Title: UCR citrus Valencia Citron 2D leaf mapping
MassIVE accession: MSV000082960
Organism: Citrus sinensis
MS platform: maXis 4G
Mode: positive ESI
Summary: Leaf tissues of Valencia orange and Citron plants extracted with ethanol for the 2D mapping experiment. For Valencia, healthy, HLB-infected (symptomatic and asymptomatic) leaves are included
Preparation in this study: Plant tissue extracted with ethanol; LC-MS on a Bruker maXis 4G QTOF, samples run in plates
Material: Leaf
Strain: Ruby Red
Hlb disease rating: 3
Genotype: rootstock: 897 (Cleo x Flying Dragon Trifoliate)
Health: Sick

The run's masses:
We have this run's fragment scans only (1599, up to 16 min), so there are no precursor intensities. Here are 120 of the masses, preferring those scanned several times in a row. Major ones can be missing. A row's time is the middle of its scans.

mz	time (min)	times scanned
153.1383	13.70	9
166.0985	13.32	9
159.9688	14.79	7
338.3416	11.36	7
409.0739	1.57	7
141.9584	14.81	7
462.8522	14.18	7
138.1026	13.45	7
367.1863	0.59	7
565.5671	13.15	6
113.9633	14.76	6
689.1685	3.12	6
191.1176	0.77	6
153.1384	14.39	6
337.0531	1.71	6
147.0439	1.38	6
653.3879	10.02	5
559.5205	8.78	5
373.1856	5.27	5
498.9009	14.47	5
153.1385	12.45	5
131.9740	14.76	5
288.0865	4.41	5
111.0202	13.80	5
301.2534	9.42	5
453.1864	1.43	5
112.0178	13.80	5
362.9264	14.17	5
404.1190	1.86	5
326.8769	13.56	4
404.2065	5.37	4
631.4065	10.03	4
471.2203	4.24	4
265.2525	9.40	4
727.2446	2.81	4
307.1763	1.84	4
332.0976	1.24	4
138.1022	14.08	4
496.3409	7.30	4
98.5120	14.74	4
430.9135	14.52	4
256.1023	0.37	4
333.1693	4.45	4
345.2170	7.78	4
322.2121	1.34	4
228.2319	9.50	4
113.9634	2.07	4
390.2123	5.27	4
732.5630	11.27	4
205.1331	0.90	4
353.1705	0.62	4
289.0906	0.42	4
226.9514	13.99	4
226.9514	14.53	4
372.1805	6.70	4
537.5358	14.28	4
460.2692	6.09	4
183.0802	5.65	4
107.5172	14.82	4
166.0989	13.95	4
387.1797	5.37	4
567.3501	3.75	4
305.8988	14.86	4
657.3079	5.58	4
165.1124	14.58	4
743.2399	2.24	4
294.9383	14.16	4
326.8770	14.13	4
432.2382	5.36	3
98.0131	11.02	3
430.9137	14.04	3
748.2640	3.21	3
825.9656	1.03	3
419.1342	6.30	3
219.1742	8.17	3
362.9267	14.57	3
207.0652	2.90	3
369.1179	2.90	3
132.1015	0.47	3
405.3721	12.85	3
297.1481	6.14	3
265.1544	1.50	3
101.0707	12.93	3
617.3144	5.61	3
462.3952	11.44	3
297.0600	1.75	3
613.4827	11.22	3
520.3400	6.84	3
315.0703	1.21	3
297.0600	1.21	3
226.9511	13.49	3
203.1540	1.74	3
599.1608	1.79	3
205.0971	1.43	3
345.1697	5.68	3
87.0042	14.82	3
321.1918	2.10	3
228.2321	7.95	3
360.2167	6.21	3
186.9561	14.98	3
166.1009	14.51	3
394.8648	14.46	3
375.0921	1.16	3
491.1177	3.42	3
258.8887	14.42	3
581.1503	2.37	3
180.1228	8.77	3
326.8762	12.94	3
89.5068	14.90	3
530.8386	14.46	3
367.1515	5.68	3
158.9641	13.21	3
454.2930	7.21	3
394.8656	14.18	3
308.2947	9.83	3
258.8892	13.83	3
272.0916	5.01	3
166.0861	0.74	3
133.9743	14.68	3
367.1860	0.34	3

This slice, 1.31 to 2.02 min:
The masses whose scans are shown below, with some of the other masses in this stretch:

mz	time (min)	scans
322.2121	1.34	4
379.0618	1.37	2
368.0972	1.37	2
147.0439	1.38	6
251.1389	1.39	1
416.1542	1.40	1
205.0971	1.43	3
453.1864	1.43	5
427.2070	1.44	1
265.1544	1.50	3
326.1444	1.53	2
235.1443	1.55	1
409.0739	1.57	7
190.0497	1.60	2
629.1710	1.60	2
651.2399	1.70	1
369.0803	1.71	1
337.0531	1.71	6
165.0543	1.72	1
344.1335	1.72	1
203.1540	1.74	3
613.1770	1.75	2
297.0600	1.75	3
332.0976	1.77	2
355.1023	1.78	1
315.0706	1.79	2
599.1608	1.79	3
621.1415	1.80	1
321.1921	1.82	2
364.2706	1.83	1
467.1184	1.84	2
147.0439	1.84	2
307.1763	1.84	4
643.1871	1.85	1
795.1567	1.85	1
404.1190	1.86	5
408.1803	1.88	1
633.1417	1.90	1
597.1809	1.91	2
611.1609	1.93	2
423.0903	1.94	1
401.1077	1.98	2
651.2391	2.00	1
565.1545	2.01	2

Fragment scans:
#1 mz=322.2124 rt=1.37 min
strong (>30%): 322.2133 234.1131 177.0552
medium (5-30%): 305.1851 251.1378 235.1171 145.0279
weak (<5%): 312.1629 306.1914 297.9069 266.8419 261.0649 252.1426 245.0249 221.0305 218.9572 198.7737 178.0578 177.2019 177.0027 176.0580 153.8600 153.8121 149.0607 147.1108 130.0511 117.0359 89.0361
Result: Ion C17H28N3O3+, likely [M+H]+ of C17H27N3O3; structure open. (p = 0.96).
Fragment ions: 145.0279 C9H5O2+; 177.0552 C10H9O3+; 251.1378 C13H19N2O3+ (C4H9N lost); 305.1851 C17H25N2O3+ (NH3 lost); 322.2133 precursor
Structure candidates for C17H27N3O3 [M+H]+, most likely first: 0.18 COc1cc(C=CC(=O)NCCCNCCCCN)ccc1O (in silico); 0.15 COc1cc(C=CC(=O)NCCCCNCCCN)ccc1O; 0.67 not listed

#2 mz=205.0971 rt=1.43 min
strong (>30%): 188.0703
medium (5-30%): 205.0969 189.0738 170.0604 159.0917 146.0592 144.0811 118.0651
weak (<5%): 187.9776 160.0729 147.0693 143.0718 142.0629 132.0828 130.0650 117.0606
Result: Tryptophan, C11H12N2O2, [M+H]+, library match (level 2). SMILES NC(Cc1c[nH]c2ccccc12)C(=O)O Alternative with the same formula: O=C(O)CNCc1c[nH]c2ccccc12.
Fragment ions: 118.0651 C8H8N+ (C3H5NO2 lost); 144.0811 C10H10N+ (CH3NO2 lost); 146.0592 C9H8NO+ (C2H5NO lost); 159.0917 C10H11N2+ (CH2O2 lost); 170.0604 C11H8NO+ (H2O + NH3 lost); 188.0703 C11H10NO2+ (NH3 lost); 205.0969 precursor

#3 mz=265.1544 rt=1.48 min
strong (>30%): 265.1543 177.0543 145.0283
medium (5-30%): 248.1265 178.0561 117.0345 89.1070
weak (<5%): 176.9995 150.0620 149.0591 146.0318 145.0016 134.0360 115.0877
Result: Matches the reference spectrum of Feruloylputrescine. Formula C14H20N2O3, ion [M+H]+, structure COc1cc(C=CC(=O)NCCCCN)ccc1O. Class: Phenylpropanoids and polyketides > Cinnamic acids and derivatives.
Fragment ions: 89.1070 C4H13N2+ (piece *NCCCCN); 145.0283 C9H5O2+; 149.0591 C9H9O2+ (piece *C=Cc1ccc(O)c(OC)c1); 177.0543 C10H9O3+ feruloyl acylium; 265.1543 precursor

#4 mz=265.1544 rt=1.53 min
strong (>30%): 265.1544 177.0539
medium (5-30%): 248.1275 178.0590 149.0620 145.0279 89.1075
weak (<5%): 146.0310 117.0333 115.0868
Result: Level 2: Feruloylputrescine | C14H20N2O3 | [M+H]+ | COc1cc(C=CC(=O)NCCCCN)ccc1O. Compound class: Cinnamic acids and derivatives.
Fragment ions: 89.1075 C4H13N2+ (piece *NCCCCN); 115.0868 C5H11N2O+ (piece *C(=O)NCCCCN); 117.0333 C8H5O+; 145.0279 C9H5O2+; 177.0539 C10H9O3+ feruloyl acylium; 248.1275 C14H18NO3+ (NH3 lost); 265.1544 precursor

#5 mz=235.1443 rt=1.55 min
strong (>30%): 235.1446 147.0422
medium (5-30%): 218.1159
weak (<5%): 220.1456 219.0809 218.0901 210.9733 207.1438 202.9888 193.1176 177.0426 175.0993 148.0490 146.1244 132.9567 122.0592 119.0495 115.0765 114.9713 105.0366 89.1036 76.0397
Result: The ion is C13H19N2O2+.

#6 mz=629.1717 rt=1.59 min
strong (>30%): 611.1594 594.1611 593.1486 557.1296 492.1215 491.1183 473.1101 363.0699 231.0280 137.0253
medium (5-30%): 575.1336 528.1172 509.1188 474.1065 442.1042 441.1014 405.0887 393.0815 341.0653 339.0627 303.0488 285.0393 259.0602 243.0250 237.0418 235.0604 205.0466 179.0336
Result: Ion C27H24F3N8O7+; neutral C27H23F3N8O7, RDBE 19; structure open.
Fragment ions: 137.0253 C5H2FN4+; 179.0336 C9H7O4+; 363.0699 C16H10F3N4O3+; 557.1296 C27H16F3N8O3+; 575.1336 C27H19F2N7O6+•; 593.1486 C27H20F3N8O5+ (2 H2O lost); 611.1594 C27H22F3N8O6+ (H2O lost)

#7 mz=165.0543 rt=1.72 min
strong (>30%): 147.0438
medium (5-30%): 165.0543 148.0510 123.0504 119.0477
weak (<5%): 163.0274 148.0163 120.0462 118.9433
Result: The ion is C9H9O3+. (p = 1.00).
Fragment ions: 147.0438 C9H7O2+ (H2O lost); 148.0510 C9H8O2+•; 165.0543 precursor

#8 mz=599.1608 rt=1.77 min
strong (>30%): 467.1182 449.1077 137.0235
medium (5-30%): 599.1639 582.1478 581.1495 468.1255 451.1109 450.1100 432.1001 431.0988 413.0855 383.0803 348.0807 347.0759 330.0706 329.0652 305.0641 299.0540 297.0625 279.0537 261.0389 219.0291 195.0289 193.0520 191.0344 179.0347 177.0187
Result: Ion C26H31O16+, likely [M+H]+ of C26H30O16; structure open. (p = 0.98).
Fragment ions: 137.0235 C7H5O3+; 177.0187 C9H5O4+; 191.0344 C10H7O4+; 195.0289 C9H7O5+; 219.0291 C11H7O5+; 261.0389 C13H9O6+; 299.0540 C16H11O6+; 305.0641 C15H13O7+; 329.0652 C17H13O7+; 347.0759 C17H15O8+; 383.0803 C13H19O13+; 449.1077 C21H21O11+; 467.1182 C21H23O12+; 468.1255 C21H24O12+•; 581.1495 C26H29O15+ (H2O lost); 599.1639 precursor

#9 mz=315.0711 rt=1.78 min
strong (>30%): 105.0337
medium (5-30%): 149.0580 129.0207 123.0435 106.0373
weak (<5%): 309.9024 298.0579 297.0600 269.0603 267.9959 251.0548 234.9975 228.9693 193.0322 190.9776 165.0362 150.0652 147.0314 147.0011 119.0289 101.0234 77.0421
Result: The ion is C13H15O9+. This ion alone may not settle the call. (p = 0.97).
Fragment ions: 105.0337 C7H5O+; 123.0435 C7H7O2+

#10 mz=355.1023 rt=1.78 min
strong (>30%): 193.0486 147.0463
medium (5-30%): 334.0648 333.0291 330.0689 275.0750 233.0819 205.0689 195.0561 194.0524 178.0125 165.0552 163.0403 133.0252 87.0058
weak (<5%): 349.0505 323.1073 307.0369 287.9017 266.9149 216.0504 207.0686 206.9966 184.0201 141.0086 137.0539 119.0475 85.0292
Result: Ion C16H19O9+, likely [M+H]+ of C16H18O9; structure open. (p = 0.90).
Fragment ions: 85.0292 C4H5O2+; 165.0552 C9H9O3+; 193.0486 C10H9O4+; 275.0750 C11H15O8+ (C5H4O lost)

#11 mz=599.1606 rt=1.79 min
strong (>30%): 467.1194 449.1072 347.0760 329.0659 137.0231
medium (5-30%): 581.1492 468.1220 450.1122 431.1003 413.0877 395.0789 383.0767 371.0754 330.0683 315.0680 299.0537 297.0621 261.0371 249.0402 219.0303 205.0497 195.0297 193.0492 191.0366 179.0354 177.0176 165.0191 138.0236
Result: Ion C26H31O16+, likely [M+H]+ of C26H30O16; structure open. (p = 0.98).
Fragment ions: 137.0231 C7H5O3+; 177.0176 C9H5O4+; 193.0492 C10H9O4+; 205.0497 C11H9O4+; 299.0537 C16H11O6+; 329.0659 C17H13O7+; 347.0760 C17H15O8+; 371.0754 C19H15O8+; 449.1072 C21H21O11+; 467.1194 C21H23O12+; 581.1492 C26H29O15+ (H2O lost)

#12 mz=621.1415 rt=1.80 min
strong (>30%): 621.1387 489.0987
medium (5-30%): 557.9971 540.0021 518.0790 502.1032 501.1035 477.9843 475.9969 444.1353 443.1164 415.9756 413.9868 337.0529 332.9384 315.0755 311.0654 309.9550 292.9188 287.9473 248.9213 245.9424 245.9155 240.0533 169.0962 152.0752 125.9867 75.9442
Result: Elutes with scan 8, and the two masses fit one molecule, C26H30O16, as [M+H]+ there and [M+Na]+ here. The ion is then C26H30NaO16+.

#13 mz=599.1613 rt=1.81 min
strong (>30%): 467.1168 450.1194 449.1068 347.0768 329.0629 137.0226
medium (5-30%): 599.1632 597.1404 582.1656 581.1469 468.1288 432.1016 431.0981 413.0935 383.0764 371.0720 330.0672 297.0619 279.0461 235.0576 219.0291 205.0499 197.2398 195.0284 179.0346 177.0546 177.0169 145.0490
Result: Ion C26H31O16+, likely [M+H]+ of C26H30O16; structure open. (p = 0.95).
Fragment ions: 137.0226 C7H5O3+; 145.0490 C6H9O4+; 177.0546 C10H9O3+; 179.0346 C9H7O4+; 195.0284 C9H7O5+; 205.0499 C11H9O4+; 219.0291 C11H7O5+; 347.0768 C17H15O8+; 413.0935 C14H21O14+; 431.0981 C21H19O10+; 449.1068 C21H21O11+; 467.1168 C21H23O12+; 581.1469 C26H29O15+ (H2O lost); 599.1632 precursor

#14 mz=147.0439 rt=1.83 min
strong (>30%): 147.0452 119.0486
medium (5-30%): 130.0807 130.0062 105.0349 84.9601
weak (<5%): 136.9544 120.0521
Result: The ion is C9H7O2+. (p = 0.96).
Fragment ions: 119.0486 C8H7O+ (CO lost); 147.0452 precursor

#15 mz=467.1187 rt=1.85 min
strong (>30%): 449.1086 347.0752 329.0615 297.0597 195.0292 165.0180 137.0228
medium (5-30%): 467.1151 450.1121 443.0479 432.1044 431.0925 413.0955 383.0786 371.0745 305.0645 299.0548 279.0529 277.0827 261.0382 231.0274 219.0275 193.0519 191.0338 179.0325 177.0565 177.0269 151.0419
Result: The ion is C21H23O12+. (p = 1.00).
Fragment ions: 137.0228 C7H5O3+; 165.0180 C8H5O4+; 191.0338 C10H7O4+; 195.0292 C9H7O5+; 219.0275 C11H7O5+; 261.0382 C13H9O6+; 297.0597 C13H13O8+; 299.0548 C16H11O6+; 305.0645 C15H13O7+; 347.0752 C17H15O8+; 371.0745 C19H15O8+; 432.1044 C21H20O10+•; 449.1086 C21H21O11+ (H2O lost); 467.1151 precursor

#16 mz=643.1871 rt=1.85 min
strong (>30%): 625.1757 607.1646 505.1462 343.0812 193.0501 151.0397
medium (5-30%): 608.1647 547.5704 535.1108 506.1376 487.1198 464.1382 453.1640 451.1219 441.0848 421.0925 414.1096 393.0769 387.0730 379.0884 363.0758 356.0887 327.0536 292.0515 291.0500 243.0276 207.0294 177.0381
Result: Level 4: C28H25F3N8O7 | [M+H]+.
Fragment ions: 177.0381 C5H4F3N4+; 535.1108 C23H16FN8O7+; 607.1646 C28H22F3N8O5+ (2 H2O lost); 625.1757 C28H24F3N8O6+ (H2O lost)

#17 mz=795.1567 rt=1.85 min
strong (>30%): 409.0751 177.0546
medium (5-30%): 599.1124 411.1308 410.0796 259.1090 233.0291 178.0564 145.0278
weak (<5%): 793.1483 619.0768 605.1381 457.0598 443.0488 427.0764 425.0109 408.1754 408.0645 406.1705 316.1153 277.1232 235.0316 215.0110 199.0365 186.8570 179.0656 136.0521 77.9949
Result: The ion is C32H36NaO22+. (p = 0.97). Class: Organooxygen compounds.
Fragment ions: 145.0278 C9H5O2+; 177.0546 C10H9O3+; 199.0365 C10H8NaO3+; 233.0291 C8H9O8+; 259.1090 C17H16NaO+

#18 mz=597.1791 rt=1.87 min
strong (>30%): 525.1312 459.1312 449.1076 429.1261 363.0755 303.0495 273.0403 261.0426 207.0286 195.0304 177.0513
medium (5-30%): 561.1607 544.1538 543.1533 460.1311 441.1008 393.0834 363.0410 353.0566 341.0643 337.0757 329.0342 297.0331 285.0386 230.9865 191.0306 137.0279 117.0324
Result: Tentative composition C27H33O15+. A better scan would help confirm this.

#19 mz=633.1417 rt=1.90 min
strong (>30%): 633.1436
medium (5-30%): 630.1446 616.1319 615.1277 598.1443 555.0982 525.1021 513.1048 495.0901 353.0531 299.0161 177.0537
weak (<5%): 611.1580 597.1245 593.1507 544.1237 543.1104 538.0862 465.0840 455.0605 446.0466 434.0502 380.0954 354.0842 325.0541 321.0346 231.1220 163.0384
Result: The ion is C27H30NaO16+.

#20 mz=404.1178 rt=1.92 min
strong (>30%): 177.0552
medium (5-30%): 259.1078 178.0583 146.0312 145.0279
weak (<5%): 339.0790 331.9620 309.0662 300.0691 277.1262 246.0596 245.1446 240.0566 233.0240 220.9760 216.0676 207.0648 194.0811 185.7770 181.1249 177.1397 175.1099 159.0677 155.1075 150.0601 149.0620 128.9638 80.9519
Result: [M+NH4]+ of C16H18O11; probably O-Feruloylgalactaric acid, COc1cc(C=CC(=O)OC(C(=O)O)C(O)C(O)C(O)C(=O)O)ccc1O or a near isomer. This ion alone may not settle the call. (p = 0.81).
Fragment ions: 145.0279 C9H5O2+; 177.0552 C10H9O3+

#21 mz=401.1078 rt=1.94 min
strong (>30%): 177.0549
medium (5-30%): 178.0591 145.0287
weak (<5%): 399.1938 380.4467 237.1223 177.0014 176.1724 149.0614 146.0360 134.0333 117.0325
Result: Ion C17H21O11+, likely [M+H]+ of C17H20O11; structure open. (p = 0.96).
Fragment ions: 145.0287 C9H5O2+; 177.0549 C10H9O3+

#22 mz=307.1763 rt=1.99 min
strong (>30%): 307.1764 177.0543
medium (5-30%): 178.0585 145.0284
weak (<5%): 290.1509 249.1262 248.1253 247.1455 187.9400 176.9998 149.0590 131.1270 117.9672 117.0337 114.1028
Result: Level 3: C15H22N4O3 | [M+H]+ | Feruloyl agmatine or isomer | COc1cc(C=CC(=O)NCCCCN=C(N)N)ccc1O. Compound class: Phenylpropanoids and polyketides / Cinnamic acids and derivatives.
Fragment ions: 114.1028 C5H12N3+; 117.0337 C8H5O+; 145.0284 C9H5O2+; 149.0590 C9H9O2+; 177.0543 C10H9O3+; 307.1764 precursor

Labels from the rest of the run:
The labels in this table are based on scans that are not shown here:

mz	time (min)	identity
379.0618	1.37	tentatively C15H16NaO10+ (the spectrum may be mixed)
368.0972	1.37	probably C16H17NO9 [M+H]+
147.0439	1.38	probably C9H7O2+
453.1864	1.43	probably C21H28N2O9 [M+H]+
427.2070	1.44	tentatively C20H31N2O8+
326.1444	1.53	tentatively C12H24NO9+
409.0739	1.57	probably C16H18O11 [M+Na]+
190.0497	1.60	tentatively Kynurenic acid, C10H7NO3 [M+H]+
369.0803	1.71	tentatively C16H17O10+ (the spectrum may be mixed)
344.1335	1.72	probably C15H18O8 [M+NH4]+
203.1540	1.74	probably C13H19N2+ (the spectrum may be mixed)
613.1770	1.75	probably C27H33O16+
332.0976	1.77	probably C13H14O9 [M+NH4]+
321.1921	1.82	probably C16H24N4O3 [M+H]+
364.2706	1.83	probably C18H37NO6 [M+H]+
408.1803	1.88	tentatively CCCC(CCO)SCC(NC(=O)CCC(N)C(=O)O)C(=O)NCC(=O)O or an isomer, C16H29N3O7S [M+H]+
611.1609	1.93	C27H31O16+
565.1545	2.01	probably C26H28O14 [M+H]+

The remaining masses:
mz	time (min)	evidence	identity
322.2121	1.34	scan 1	probably C17H27N3O3 [M+H]+
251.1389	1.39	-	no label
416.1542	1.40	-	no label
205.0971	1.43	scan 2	putatively Tryptophan or an isomer, C11H12N2O2 [M+H]+
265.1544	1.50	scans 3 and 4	putatively Feruloylputrescine, C14H20N2O3 [M+H]+
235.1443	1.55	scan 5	probably C13H19N2O2+
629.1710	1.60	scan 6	C27H24F3N8O7+
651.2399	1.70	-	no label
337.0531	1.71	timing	probably [M+Na]+ of the molecule that gives 332.0976 (C13H14O9)
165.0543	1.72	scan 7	C9H9O3+
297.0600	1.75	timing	probably [M+H-H2O]+ of the molecule that gives 332.0976 (C13H14O9)
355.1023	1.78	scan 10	probably C16H18O9 [M+H]+
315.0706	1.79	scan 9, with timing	probably [M+H]+ of the molecule that gives 332.0976 (C13H14O9)
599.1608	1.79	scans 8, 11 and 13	probably C26H30O16 [M+H]+
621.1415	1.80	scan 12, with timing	probably [M+Na]+ of the molecule that gives 599.1608 (C26H30O16)
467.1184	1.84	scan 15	C21H23O12+
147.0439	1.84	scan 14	C9H7O2+
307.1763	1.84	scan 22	tentatively Feruloyl agmatine or an isomer, C15H22N4O3 [M+H]+
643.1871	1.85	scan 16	probably C28H25F3N8O7 [M+H]+
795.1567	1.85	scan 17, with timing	probably [2M+Na]+ of the molecule that gives 404.1190 (likely O-Feruloylgalactaric acid or an isomer)
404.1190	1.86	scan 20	likely O-Feruloylgalactaric acid or an isomer, C16H18O11 [M+NH4]+
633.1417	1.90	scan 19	probably C27H30NaO16+
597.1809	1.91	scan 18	tentatively C27H33O15+
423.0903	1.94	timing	probably [M+Na]+ of the molecule that gives 401.1077 (C17H20O11)
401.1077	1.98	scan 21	probably C17H20O11 [M+H]+
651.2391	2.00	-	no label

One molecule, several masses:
- At 1.77 min, 4 masses probably come from one molecule, C13H14O9: 332.0976 [M+NH4]+, 315.0706 [M+H]+, 337.0531 [M+Na]+ and 297.0600 [M+H-H2O]+.
- At 1.79 min, 2 masses probably come from one molecule, C26H30O16: 599.1608 [M+H]+ and 621.1415 [M+Na]+.
- At 1.86 min, 2 masses probably come from one molecule, likely O-Feruloylgalactaric acid or an isomer (C16H18O11): 404.1190 [M+NH4]+ and 795.1567 [2M+Na]+.
- At 1.98 min, 2 masses probably come from one molecule, C17H20O11: 401.1077 [M+H]+ and 423.0903 [M+Na]+.